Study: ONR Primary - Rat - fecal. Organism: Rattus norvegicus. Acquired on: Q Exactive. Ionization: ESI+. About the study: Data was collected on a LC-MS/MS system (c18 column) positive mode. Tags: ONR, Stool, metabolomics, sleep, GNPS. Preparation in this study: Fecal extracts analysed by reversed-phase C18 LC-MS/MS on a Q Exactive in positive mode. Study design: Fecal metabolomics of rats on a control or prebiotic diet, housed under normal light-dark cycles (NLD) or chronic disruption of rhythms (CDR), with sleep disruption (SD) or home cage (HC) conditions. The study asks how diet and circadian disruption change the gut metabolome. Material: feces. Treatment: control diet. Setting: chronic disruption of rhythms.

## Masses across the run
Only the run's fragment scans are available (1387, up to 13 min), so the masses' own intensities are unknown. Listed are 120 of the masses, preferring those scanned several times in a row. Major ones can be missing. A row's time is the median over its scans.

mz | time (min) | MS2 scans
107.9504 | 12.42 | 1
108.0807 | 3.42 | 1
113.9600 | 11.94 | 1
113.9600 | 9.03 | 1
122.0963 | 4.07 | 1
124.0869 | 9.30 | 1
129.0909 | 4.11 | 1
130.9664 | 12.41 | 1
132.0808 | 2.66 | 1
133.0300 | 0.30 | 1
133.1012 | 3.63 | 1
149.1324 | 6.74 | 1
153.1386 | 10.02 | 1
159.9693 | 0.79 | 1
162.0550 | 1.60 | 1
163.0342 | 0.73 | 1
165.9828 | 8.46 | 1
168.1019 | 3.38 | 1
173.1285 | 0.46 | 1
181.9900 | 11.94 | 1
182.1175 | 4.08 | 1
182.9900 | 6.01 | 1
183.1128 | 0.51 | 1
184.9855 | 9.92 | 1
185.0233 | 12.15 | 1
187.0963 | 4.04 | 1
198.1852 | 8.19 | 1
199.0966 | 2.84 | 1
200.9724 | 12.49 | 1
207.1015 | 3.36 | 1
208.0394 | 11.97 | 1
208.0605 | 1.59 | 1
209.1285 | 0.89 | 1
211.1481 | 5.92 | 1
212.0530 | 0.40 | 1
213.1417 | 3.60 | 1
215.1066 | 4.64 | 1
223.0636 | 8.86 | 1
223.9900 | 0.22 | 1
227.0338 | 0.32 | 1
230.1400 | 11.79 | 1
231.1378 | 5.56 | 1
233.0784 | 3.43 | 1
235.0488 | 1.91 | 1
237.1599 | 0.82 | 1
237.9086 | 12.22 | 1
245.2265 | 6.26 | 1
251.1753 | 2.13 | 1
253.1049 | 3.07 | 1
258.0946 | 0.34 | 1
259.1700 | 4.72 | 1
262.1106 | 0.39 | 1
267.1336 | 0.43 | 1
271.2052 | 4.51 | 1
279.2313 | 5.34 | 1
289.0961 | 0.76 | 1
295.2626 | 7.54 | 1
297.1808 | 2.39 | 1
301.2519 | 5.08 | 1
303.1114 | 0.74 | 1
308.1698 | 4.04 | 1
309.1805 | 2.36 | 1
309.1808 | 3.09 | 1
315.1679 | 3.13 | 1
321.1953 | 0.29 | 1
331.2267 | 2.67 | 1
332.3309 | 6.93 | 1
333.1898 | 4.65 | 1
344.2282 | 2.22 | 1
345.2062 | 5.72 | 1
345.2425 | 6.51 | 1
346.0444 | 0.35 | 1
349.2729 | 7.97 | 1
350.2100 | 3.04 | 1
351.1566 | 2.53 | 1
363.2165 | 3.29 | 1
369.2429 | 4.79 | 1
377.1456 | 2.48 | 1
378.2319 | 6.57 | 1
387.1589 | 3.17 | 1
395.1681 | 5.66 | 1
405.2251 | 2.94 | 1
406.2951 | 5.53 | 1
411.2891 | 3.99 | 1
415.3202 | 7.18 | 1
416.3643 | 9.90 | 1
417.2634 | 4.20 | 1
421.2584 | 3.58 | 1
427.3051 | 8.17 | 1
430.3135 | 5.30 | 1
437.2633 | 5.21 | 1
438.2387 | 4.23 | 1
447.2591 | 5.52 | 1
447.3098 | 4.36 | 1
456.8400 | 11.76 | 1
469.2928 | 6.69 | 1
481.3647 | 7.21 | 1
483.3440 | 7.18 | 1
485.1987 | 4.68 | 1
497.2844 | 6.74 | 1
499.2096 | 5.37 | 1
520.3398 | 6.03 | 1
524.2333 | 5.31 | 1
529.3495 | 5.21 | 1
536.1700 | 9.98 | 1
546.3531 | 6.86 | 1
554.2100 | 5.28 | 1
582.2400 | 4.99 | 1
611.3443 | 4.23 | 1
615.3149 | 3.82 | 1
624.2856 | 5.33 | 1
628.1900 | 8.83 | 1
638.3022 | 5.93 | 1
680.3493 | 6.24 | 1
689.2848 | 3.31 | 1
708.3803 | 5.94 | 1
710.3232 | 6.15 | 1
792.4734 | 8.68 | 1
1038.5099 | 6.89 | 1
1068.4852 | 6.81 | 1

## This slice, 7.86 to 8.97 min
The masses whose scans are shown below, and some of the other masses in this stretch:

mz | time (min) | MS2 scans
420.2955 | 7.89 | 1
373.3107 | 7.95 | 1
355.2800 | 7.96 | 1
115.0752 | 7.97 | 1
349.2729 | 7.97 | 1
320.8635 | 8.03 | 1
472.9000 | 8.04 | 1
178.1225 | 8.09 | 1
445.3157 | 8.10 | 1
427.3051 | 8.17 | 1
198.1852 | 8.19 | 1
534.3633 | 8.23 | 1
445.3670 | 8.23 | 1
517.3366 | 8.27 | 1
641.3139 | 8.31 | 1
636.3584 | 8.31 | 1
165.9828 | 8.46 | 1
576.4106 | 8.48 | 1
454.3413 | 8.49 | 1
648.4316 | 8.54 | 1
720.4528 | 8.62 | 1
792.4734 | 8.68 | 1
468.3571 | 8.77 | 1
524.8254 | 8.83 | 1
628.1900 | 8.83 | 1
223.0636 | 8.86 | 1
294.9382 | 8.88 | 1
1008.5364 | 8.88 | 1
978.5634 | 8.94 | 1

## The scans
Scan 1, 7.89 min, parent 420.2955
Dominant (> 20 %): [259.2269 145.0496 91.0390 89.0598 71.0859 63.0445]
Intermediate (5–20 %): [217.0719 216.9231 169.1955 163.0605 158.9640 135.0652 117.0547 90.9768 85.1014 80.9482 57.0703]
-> C21H42NO7+; most likely C21H38O7 as [M+NH4]+. No structure assigned. Class: Carboxylic acids and derivatives.
Peak assignments:
- 259.2269 C15H31O3+ (loss of C6H11NO4)
- 217.0719 C9H13O6+
- 169.1955 C12H25+
- 163.0605 C6H11O5+
- 145.0496 C6H9O4+
- 135.0652 C5H11O4+
- 117.0547 C5H9O3+
- 91.0390 C3H7O3+
- 89.0598 C4H9O2+
- 85.1014 C6H13+
- 71.0859 C5H11+
- 63.0445 C2H7O2+
- 57.0703 C4H9+
Possible structures for C21H38O7 [M+NH4]+ (probability):
- CCCCCCCCCCCCOC(=O)C(C)OC(=O)C(C)OC(=O)C(C)O (in silico) (14%)
- something else (86%)

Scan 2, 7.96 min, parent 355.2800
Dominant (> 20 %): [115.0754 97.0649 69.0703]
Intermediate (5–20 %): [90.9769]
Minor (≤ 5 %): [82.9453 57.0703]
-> Low-mass fragments fit 115.0754 C6H11O2+, 97.0649 C6H9O+, 69.0703 C5H9+.

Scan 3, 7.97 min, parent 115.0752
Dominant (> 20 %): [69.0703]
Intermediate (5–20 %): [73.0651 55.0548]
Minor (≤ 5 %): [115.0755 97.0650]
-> Ion formula C6H11O2+; adduct and structure open. Class: Lactones.
Peak assignments:
- 115.0755 C6H11O2+ precursor
- 97.0650 C6H9O+ (loss of H2O)
- 73.0651 C4H9O+ (loss of C2H2O)
- 69.0703 C5H9+ (loss of CH2O2)
- 55.0548 C4H7+ (loss of C2H4O2)

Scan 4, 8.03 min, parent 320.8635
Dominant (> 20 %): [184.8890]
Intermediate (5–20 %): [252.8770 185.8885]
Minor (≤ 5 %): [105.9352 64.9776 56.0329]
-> Reads as inorganic or metal-containing ion.

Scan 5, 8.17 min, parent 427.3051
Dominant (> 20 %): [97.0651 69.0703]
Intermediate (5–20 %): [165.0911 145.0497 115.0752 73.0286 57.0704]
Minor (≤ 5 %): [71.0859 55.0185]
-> Formula candidates: C24H43O6+, score 0.88. If right, neutral C24H42O6, [M+H]+. Assuming C24H43O6+: fragment formulas: 165.0911 C10H13O2+, 145.0497 C6H9O4+, 115.0752 C6H11O2+, 97.0651 C6H9O+, 73.0286 C3H5O2+, 71.0859 C5H11+, 69.0703 C5H9+, 57.0704 C4H9+, 55.0185 C3H3O+.

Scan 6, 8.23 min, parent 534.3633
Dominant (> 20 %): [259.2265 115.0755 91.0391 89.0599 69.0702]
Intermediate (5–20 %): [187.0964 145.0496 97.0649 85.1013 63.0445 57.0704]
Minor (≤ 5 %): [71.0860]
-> Best ion formula, uncertain: C27H52NO9+.
Peak assignments:
- 259.2265 C15H31O3+
- 187.0964 C9H15O4+
- 145.0496 C6H9O4+
- 115.0755 C6H11O2+
- 97.0649 C6H9O+
- 91.0391 C3H7O3+
- 89.0599 C4H9O2+
- 85.1013 C6H13+
- 71.0860 C5H11+
- 69.0702 C5H9+
- 63.0445 C2H7O2+
- 57.0704 C4H9+

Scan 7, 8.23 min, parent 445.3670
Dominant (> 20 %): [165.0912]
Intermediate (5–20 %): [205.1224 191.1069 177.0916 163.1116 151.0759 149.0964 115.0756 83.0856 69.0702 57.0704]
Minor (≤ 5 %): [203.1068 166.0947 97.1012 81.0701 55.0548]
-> Level 3: related to the [M+H]+ ion of alpha-Tocopherol, Cc1c(C)c2c(c(C)c1O)CCC(C)(CCCC(C)CCCC(C)CCCC(C)C)O2, with +O -H2 (+13.9793 Da). So [M+H]+ of C29H48O3. Treat the relationship as a lead only.
Peak assignments:
- 205.1224 C13H17O2+
- 191.1069 C12H15O2+
- 177.0916 C11H13O2+
- 165.0912 C10H13O2+
- 163.1116 C11H15O+
- 151.0759 C9H11O2+
- 149.0964 C10H13O+
- 97.1012 C7H13+
- 83.0856 C6H11+
- 81.0701 C6H9+
- 69.0702 C5H9+
- 57.0704 C4H9+
- 55.0548 C4H7+

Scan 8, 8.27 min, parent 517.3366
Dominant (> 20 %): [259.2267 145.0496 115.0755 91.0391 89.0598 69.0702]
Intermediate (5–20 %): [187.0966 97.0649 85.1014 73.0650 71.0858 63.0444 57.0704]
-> Formula candidates: C27H49O9+, score 0.80. If right, neutral C27H48O9, [M+H]+. Assuming C27H49O9+: assigned ions: 259.2267 C15H31O3+, 187.0966 C9H15O4+, 145.0496 C6H9O4+, 115.0755 C6H11O2+, 97.0649 C6H9O+, 91.0391 C3H7O3+, 89.0598 C4H9O2+, 85.1014 C6H13+, 73.0650 C4H9O+, 71.0858 C5H11+, 69.0702 C5H9+, 63.0444 C2H7O2+, 57.0704 C4H9+.

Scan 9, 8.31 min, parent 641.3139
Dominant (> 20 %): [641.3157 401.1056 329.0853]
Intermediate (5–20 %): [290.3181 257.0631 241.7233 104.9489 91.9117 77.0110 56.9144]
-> Best ion formula, uncertain: C30H50NaO13+. This ion alone may not settle the call.
Peak assignments:
- 641.3157 C30H50NaO13+ precursor
- 401.1056 C15H22NaO11+
- 329.0853 C12H18NaO9+
- 257.0631 C9H14NaO7+

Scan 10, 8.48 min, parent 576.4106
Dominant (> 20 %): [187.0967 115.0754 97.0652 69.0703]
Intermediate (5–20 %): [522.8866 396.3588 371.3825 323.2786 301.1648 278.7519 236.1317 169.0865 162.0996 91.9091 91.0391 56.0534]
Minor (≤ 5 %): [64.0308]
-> C30H58NO9+; most likely C30H54O9 as [M+NH4]+. No structure assigned.
Peak assignments:
- 301.1648 C15H25O6+
- 187.0967 C9H15O4+
- 169.0865 C9H13O3+
- 115.0754 C6H11O2+
- 97.0652 C6H9O+
- 91.0391 C3H7O3+
- 69.0703 C5H9+

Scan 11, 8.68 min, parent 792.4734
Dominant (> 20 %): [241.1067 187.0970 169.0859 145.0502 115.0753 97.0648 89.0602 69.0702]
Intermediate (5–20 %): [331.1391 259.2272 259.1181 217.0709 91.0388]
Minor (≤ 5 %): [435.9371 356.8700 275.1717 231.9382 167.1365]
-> Low-mass fragments fit 115.0753 C6H11O2+, 97.0648 C6H9O+, 91.0388 C3H7O3+, 89.0602 C4H9O2+, 69.0702 C5H9+.

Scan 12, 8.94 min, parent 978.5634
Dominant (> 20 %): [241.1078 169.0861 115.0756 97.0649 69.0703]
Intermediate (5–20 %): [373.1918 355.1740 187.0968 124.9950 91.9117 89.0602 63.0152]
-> Best ion formula, uncertain: C48H84NO19+.
Peak assignments:
- 355.1740 C18H27O7+
- 241.1078 C12H17O5+
- 187.0968 C9H15O4+
- 169.0861 C9H13O3+
- 115.0756 C6H11O2+
- 97.0649 C6H9O+
- 89.0602 C4H9O2+
- 69.0703 C5H9+

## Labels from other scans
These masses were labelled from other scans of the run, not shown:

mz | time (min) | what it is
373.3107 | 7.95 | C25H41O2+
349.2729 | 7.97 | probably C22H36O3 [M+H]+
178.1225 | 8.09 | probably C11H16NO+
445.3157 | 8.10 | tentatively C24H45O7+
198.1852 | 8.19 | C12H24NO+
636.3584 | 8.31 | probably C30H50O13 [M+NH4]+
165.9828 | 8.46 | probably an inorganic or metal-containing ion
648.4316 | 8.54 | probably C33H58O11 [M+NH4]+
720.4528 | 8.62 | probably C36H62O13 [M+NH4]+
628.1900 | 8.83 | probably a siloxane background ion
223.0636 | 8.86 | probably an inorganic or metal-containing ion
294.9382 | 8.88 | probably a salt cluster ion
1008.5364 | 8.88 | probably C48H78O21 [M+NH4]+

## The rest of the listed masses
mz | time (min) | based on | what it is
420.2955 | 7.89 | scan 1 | probably C21H38O7 [M+NH4]+
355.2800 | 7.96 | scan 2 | unlabelled
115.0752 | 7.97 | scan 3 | C6H11O2+
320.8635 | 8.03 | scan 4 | probably an inorganic or metal-containing ion
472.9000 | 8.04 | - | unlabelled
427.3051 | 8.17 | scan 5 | unlabelled
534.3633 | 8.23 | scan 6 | tentatively C27H52NO9+
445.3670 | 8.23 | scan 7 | probably C29H48O3 [M+H]+
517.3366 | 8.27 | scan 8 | unlabelled
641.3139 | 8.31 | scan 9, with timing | probably [M+Na]+ of the molecule that gives 636.3584 (C30H50O13)
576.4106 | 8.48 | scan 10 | probably C30H54O9 [M+NH4]+
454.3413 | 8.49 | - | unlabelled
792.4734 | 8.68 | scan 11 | unlabelled
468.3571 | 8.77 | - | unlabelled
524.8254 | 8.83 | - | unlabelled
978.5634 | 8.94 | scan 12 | tentatively C48H84NO19+

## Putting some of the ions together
- At 8.31 min, 2 masses probably come from one molecule, C30H50O13: 636.3584 [M+NH4]+ and 641.3139 [M+Na]+.